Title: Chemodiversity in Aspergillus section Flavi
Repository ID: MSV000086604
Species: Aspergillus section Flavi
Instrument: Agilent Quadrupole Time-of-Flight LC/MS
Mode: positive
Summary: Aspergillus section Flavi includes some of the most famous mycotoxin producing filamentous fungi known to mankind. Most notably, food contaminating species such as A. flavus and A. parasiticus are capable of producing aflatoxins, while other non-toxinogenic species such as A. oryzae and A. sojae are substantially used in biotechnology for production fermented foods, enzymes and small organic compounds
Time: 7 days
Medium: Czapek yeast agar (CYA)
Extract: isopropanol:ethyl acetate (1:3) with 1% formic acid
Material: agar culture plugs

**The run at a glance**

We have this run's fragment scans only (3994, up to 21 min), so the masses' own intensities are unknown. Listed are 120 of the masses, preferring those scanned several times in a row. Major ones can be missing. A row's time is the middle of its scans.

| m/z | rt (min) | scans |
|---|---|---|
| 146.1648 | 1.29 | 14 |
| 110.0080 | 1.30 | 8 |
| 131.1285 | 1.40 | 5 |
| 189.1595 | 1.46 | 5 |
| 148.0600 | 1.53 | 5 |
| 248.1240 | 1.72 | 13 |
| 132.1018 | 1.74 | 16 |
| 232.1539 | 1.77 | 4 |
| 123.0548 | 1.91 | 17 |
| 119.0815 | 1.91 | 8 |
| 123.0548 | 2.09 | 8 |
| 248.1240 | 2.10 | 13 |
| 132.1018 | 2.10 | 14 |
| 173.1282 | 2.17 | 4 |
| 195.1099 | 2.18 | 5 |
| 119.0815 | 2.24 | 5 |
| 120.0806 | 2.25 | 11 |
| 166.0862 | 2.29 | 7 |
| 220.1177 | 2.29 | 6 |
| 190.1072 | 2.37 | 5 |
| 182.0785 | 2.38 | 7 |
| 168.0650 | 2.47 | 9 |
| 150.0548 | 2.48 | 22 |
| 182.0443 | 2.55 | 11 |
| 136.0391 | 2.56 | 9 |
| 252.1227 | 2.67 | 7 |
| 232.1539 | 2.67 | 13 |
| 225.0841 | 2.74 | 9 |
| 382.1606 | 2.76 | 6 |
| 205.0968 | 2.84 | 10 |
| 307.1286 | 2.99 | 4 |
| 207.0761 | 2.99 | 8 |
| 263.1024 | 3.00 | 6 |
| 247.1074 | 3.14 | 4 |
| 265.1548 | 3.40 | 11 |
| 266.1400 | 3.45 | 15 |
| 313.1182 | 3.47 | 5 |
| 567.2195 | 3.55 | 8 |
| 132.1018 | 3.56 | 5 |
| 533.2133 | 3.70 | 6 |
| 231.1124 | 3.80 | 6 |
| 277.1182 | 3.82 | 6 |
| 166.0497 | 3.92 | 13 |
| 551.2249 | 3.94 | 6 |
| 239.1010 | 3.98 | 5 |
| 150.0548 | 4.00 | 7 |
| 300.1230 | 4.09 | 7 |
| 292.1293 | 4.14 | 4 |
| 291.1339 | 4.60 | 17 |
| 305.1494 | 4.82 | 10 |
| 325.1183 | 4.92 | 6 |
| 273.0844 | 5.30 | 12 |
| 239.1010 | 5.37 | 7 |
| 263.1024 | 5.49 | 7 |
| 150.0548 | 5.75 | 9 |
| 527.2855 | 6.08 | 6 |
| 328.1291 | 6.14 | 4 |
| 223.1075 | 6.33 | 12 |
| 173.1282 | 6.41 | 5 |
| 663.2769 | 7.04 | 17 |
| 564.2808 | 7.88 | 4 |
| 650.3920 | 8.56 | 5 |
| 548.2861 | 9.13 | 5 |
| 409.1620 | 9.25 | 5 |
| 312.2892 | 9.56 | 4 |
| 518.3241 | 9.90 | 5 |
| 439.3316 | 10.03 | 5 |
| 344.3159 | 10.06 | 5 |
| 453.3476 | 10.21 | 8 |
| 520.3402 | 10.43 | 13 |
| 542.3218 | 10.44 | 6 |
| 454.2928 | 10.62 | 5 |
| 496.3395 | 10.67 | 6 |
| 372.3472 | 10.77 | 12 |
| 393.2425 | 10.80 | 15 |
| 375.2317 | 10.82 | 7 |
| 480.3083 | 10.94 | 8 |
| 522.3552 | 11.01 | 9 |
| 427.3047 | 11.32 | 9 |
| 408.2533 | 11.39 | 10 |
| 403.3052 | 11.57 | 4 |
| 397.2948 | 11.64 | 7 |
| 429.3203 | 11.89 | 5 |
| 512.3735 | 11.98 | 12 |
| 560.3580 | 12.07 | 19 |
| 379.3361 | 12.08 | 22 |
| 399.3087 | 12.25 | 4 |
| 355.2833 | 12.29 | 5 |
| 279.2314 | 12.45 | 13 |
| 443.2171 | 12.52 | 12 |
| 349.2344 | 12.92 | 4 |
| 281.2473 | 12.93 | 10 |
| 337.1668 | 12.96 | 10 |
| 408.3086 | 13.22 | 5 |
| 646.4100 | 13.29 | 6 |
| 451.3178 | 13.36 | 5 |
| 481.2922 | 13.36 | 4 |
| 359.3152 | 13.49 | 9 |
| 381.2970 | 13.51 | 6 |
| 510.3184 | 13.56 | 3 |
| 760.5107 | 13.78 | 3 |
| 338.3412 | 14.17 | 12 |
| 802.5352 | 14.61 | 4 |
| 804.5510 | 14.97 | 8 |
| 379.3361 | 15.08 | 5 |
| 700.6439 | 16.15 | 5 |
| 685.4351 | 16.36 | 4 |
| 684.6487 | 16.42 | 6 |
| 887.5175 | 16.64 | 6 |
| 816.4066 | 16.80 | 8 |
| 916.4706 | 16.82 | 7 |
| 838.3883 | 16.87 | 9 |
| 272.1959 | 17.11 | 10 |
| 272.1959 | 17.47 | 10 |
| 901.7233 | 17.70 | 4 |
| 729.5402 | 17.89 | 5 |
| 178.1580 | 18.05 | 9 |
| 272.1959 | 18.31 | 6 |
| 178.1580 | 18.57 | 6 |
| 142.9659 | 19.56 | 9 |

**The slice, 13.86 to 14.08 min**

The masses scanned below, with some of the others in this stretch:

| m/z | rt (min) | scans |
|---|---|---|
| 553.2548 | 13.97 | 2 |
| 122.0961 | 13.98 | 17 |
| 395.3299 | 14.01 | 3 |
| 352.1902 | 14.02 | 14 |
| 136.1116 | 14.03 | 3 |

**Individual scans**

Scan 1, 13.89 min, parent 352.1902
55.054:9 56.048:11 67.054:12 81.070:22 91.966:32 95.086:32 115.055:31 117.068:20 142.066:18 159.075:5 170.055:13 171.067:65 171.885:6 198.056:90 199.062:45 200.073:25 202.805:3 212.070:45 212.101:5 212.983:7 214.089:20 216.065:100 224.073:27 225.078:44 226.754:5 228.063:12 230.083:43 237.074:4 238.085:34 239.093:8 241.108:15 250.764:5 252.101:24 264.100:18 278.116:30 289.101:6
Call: Ion formula probably C22H26NO3+.
Fragment ions: 278.116: C18H16NO2+ loss of C4H10O; 264.100: C17H14NO2+ loss of C5H12O; 252.101: C16H14NO2+; 238.085: C15H12NO2+; 225.078: C14H11NO2+•; 216.065: C12H10NO3+; 212.070: C13H10NO2+; 199.062: C12H9NO2+•; 171.067: C11H9NO+•; 142.066: C10H8N+; 115.055: C9H7+; 95.086: C7H11+; 81.070: C6H9+; 67.054: C5H7+; 55.054: C4H7+

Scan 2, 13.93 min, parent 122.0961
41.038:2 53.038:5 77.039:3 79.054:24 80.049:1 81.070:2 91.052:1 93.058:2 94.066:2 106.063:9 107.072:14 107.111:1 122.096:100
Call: C8H12N+; most likely C8H11N as [M+H]+. No structure assigned.
Fragment ions: 122.096: C8H12N+ precursor; 107.072: C7H9N+•; 94.066: C6H8N+ loss of C2H4; 81.070: C6H9+ loss of C2H3N; 80.049: C5H6N+ loss of C3H6; 79.054: C6H7+ loss of C2H5N; 77.039: C6H5+ loss of C2H7N; 53.038: C4H5+ loss of C4H7N; 41.038: C3H5+ loss of C5H7N
Ranked candidates for C8H11N [M+H]+: 2,4,6-Trimethylpyridine, Cc1cc(C)nc(C)c1 0.48; 2,3,6-trimethylpyridine, Cc1ccc(C)c(C)n1 0.06; none of these 0.46

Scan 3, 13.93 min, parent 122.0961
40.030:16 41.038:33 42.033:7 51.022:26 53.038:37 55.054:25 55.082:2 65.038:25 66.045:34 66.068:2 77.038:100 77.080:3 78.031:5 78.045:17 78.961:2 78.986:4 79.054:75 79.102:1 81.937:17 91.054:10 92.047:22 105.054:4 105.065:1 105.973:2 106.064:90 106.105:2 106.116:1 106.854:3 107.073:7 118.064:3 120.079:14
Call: Ion formula C8H12N+; adduct and structure open. Class: Pyridines and derivatives.
Fragment ions: 91.054: C7H7+ loss of CH5N; 79.054: C6H7+ loss of C2H5N; 78.045: C6H6+•; 77.038: C6H5+ loss of C2H7N; 65.038: C5H5+ loss of C3H7N; 55.054: C4H7+ loss of C4H5N; 53.038: C4H5+ loss of C4H7N; 42.033: C2H4N+ loss of C6H8; 41.038: C3H5+ loss of C5H7N

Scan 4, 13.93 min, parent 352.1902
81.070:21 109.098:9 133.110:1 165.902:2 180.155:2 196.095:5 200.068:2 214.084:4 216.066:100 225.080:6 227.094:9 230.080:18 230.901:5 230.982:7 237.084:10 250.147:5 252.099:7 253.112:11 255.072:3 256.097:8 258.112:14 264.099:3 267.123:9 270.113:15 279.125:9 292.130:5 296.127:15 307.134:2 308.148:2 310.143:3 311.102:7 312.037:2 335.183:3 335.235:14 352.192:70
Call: Ion formula C22H26NO3+; adduct and structure open.
Fragment ions: 352.192: C22H26NO3+ precursor; 296.127: C18H18NO3+ loss of C4H8; 270.113: C16H16NO3+ loss of C6H10; 258.112: C15H16NO3+ loss of C7H10; 256.097: C15H14NO3+ loss of C7H12; 230.080: C13H12NO3+; 216.066: C12H10NO3+; 81.070: C6H9+

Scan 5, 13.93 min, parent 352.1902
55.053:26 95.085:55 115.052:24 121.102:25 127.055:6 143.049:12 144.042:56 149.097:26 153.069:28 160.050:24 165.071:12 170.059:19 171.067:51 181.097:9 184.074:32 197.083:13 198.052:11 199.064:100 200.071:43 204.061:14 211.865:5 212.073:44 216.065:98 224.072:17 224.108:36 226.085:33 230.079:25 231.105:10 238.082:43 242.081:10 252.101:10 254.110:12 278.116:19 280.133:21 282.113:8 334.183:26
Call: By mass alone: 121.102 C9H13+, 95.085 C7H11+, 55.053 C4H7+.

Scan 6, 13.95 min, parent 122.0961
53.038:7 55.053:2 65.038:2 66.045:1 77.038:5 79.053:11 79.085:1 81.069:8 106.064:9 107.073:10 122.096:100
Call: Ion formula C8H12N+; adduct and structure open. Class: Pyridines and derivatives.
Fragment ions: 122.096: C8H12N+ precursor; 107.073: C7H9N+•; 106.064: C7H8N+ loss of CH4; 81.069: C6H9+ loss of C2H3N; 79.053: C6H7+ loss of C2H5N; 77.038: C6H5+ loss of C2H7N; 65.038: C5H5+ loss of C3H7N; 53.038: C4H5+ loss of C4H7N

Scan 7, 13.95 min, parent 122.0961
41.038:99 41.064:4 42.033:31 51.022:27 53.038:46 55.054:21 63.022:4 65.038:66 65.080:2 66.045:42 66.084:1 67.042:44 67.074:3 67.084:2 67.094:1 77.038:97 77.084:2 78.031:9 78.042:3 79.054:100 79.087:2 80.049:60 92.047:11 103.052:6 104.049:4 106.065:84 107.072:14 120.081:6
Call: C8H12N+; most likely C8H11N as [M+H]+. No structure assigned. Class: Pyridines and derivatives.
Fragment ions: 106.065: C7H8N+ loss of CH4; 80.049: C5H6N+ loss of C3H6; 79.054: C6H7+ loss of C2H5N; 77.038: C6H5+ loss of C2H7N; 65.038: C5H5+ loss of C3H7N; 63.022: C5H3+ loss of C3H9N; 55.054: C4H7+ loss of C4H5N; 53.038: C4H5+ loss of C4H7N; 51.022: C4H3+ loss of C4H9N; 42.033: C2H4N+ loss of C6H8; 41.038: C3H5+ loss of C5H7N
Ranked candidates for C8H11N [M+H]+: 2,4,6-Trimethylpyridine, Cc1cc(C)nc(C)c1 0.28; 2,3,6-trimethylpyridine, Cc1ccc(C)c(C)n1 0.06; 2,3,5-Trimethylpyridine, Cc1cnc(C)c(C)c1 0.04; none of these 0.62

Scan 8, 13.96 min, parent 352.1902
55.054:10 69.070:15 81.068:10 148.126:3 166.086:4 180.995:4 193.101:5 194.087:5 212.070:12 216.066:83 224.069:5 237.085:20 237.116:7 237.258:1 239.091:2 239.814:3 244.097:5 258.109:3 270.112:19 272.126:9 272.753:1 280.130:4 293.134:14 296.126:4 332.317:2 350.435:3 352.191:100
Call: Ion formula probably C22H26NO3+.
Fragment ions: 352.191: C22H26NO3+ precursor; 296.126: C18H18NO3+ loss of C4H8; 272.126: C16H18NO3+ loss of C6H8; 270.112: C16H16NO3+ loss of C6H10; 244.097: C14H14NO3+; 224.069: C14H10NO2+; 216.066: C12H10NO3+; 212.070: C13H10NO2+; 193.101: C15H13+; 166.086: C9H12NO2+; 69.070: C5H9+; 55.054: C4H7+

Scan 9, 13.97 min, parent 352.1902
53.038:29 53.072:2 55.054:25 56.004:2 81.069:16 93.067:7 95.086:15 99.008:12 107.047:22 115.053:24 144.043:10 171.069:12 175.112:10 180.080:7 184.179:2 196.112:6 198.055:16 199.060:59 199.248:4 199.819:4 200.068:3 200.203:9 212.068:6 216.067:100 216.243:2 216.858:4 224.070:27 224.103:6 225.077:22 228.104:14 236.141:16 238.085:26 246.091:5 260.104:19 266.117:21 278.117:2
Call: Ion formula probably C22H26NO3+.
Fragment ions: 266.117: C17H16NO2+ loss of C5H10O; 238.085: C15H12NO2+; 236.141: C14H20O3+•; 225.077: C14H11NO2+•; 224.070: C14H10NO2+; 198.055: C12H8NO2+; 196.112: C14H14N+; 180.080: C13H10N+; 175.112: C12H15O+; 144.043: C9H6NO+; 115.053: C9H7+; 99.008: C4H3O3+; 95.086: C7H11+; 81.069: C6H9+; 55.054: C4H7+; 53.038: C4H5+

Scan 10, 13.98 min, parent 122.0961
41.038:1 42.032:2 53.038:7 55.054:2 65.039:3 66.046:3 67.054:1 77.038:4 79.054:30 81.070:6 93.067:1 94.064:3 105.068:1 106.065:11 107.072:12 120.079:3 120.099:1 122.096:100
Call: C8H12N+; most likely C8H11N as [M+H]+. No structure assigned. Class: Pyridines and derivatives.
Fragment ions: 122.096: C8H12N+ precursor; 107.072: C7H9N+•; 106.065: C7H8N+ loss of CH4; 81.070: C6H9+ loss of C2H3N; 79.054: C6H7+ loss of C2H5N; 77.038: C6H5+ loss of C2H7N; 67.054: C5H7+ loss of C3H5N; 65.039: C5H5+ loss of C3H7N; 55.054: C4H7+ loss of C4H5N; 53.038: C4H5+ loss of C4H7N
Ranked candidates for C8H11N [M+H]+: 2,4,6-Trimethylpyridine, Cc1cc(C)nc(C)c1 0.48; 2,3,6-trimethylpyridine, Cc1ccc(C)c(C)n1 0.06; none of these 0.46

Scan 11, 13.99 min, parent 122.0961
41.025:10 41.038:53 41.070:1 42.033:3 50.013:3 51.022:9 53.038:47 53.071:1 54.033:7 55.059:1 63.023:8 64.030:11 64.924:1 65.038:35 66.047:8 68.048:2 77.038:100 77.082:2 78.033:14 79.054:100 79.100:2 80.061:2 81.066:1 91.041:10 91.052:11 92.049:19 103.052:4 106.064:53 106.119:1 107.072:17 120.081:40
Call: C8H12N+; most likely C8H11N as [M+H]+. No structure assigned. Class: Pyridines and derivatives.
Fragment ions: 107.072: C7H9N+•; 106.064: C7H8N+ loss of CH4; 92.049: C6H6N+ loss of C2H6; 79.054: C6H7+ loss of C2H5N; 78.033: C5H4N+ loss of C3H8; 77.038: C6H5+ loss of C2H7N; 65.038: C5H5+ loss of C3H7N; 63.023: C5H3+ loss of C3H9N; 54.033: C3H4N+ loss of C5H8; 53.038: C4H5+ loss of C4H7N; 51.022: C4H3+ loss of C4H9N; 41.038: C3H5+ loss of C5H7N
Ranked candidates for C8H11N [M+H]+: 2,4,6-Trimethylpyridine, Cc1cc(C)nc(C)c1 0.28; 2,3,6-trimethylpyridine, Cc1ccc(C)c(C)n1 0.06; 2,3,5-Trimethylpyridine, Cc1cnc(C)c(C)c1 0.04; none of these 0.62

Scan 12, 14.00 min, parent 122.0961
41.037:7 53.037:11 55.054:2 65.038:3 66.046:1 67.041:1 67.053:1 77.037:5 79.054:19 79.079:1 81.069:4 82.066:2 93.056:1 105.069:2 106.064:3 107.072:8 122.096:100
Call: Ion formula C8H12N+; adduct and structure open. This scan alone may not settle the call.
Fragment ions: 122.096: C8H12N+ precursor; 82.066: C5H8N+ loss of C3H4; 81.069: C6H9+ loss of C2H3N; 79.054: C6H7+ loss of C2H5N; 67.053: C5H7+ loss of C3H5N; 65.038: C5H5+ loss of C3H7N; 55.054: C4H7+ loss of C4H5N; 53.037: C4H5+ loss of C4H7N

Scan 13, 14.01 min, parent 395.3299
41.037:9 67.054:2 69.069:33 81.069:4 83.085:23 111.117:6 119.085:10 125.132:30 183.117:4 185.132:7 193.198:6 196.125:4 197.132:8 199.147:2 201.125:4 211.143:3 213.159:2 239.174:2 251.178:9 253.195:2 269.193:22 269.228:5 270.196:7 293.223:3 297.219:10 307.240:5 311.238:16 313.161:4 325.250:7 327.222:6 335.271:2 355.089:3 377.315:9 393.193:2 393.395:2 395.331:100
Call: Ion formula C28H43O+; adduct and structure open.
Fragment ions: 395.331: C28H43O+ precursor; 335.271: C25H35+ loss of C3H8O; 307.240: C23H31+ loss of C5H12O; 297.219: C21H29O+ loss of C7H14; 253.195: C19H25+; 251.178: C19H23+; 199.147: C15H19+; 197.132: C15H17+; 196.125: C15H16+•; 185.132: C14H17+; 183.117: C14H15+; 125.132: C9H17+; 119.085: C9H11+; 111.117: C8H15+; 83.085: C6H11+; 81.069: C6H9+; 69.069: C5H9+; 67.054: C5H7+

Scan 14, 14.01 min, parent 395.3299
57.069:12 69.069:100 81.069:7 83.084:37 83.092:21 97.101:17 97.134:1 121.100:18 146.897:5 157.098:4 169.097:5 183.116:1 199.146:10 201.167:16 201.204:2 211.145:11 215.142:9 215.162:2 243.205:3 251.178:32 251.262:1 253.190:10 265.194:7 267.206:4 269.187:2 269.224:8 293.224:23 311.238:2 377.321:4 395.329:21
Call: C28H43O+; most likely C28H42O as [M+H]+. No structure assigned. This scan alone may not settle the call.
Fragment ions: 395.329: C28H43O+ precursor; 293.224: C22H29+; 265.194: C20H25+; 251.178: C19H23+; 215.142: C15H19O+; 97.101: C7H13+; 81.069: C6H9+; 69.069: C5H9+; 57.069: C4H9+
Ranked candidates: CC(C)C(C)C=CC(C)C1CC=C2C3=C(CCC21C)C1(C)CCC(O)CC1=CC3 as [M+H]+ 0.26; Cc1c2c(cc3c1CCC1(C)C3CCC1C(C)C=CC(C)C(C)C)CC(O)CC2 as [M+H]+ 0.07; Cerevisterol, CC(C)C(C)C=CC(C)C1CCC2C3=CC(O)C4(O)CC(O)CCC4(C)C3CCC21C as [M+H-2H2O]+ 0.04; none of these 0.63

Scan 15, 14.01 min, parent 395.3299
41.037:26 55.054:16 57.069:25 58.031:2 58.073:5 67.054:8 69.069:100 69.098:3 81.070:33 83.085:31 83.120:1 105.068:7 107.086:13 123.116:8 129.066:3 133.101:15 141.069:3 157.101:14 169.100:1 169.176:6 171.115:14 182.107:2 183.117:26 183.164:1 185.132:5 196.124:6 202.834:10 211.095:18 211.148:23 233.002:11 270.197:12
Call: C28H43O+; most likely C28H42O as [M+H]+. No structure assigned.
Fragment ions: 270.197: C19H26O+•; 211.148: C16H19+; 185.132: C14H17+; 183.117: C14H15+; 157.101: C12H13+; 133.101: C10H13+; 123.116: C9H15+; 107.086: C8H11+; 83.085: C6H11+; 81.070: C6H9+; 69.069: C5H9+; 67.054: C5H7+; 57.069: C4H9+; 55.054: C4H7+

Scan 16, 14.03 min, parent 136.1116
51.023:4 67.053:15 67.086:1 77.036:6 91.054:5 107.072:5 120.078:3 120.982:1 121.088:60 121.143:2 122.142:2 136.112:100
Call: Ion formula C9H14N+; adduct and structure open.
Fragment ions: 136.112: C9H14N+ precursor; 121.088: C8H11N+•; 91.054: C7H7+ loss of C2H7N; 67.053: C5H7+ loss of C4H7N; 51.023: C4H3+ loss of C5H11N

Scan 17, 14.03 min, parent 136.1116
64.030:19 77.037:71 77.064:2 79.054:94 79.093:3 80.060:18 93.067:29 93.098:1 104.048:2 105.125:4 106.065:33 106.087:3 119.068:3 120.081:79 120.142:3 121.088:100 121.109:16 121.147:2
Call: Ion formula C9H14N+; adduct and structure open.
Fragment ions: 121.088: C8H11N+•; 120.081: C8H10N+ loss of CH4; 106.065: C7H8N+ loss of C2H6; 79.054: C6H7+ loss of C3H7N; 64.030: C5H4+•

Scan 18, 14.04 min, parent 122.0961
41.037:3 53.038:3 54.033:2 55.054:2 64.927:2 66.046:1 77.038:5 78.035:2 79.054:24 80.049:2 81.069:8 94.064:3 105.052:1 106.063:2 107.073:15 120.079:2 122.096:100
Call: Ion formula C8H12N+; adduct and structure open. Class: Pyridines and derivatives.
Fragment ions: 122.096: C8H12N+ precursor; 107.073: C7H9N+•; 94.064: C6H8N+ loss of C2H4; 81.069: C6H9+ loss of C2H3N; 80.049: C5H6N+ loss of C3H6; 79.054: C6H7+ loss of C2H5N; 77.038: C6H5+ loss of C2H7N; 55.054: C4H7+ loss of C4H5N; 54.033: C3H4N+ loss of C5H8; 53.038: C4H5+ loss of C4H7N; 41.037: C3H5+ loss of C5H7N

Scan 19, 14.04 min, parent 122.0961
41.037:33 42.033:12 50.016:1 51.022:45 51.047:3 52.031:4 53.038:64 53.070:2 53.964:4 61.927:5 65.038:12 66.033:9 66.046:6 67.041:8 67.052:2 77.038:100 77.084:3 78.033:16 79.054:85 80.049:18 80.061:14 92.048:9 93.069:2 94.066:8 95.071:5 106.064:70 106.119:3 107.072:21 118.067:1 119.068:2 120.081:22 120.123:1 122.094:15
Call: Ion formula C8H12N+; adduct and structure open. Class: Pyridines and derivatives.
Fragment ions: 107.072: C7H9N+•; 106.064: C7H8N+ loss of CH4; 94.066: C6H8N+ loss of C2H4; 80.049: C5H6N+ loss of C3H6; 79.054: C6H7+ loss of C2H5N; 78.033: C5H4N+ loss of C3H8; 77.038: C6H5+ loss of C2H7N; 66.033: C4H4N+ loss of C4H8; 65.038: C5H5+ loss of C3H7N; 53.038: C4H5+ loss of C4H7N; 51.022: C4H3+ loss of C4H9N; 42.033: C2H4N+ loss of C6H8

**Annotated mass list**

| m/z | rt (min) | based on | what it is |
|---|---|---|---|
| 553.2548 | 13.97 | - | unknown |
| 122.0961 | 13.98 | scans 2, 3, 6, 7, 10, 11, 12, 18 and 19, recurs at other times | probably C8H11N [M+H]+ (perhaps background, or a peak's tail) |
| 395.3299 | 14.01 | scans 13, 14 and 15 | probably C28H42O [M+H]+ |
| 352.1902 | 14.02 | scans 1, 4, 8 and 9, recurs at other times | tentatively C22H26NO3+ (perhaps background, or a peak's tail) |
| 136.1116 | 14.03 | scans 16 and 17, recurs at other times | C9H14N+ (perhaps background, or a peak's tail) |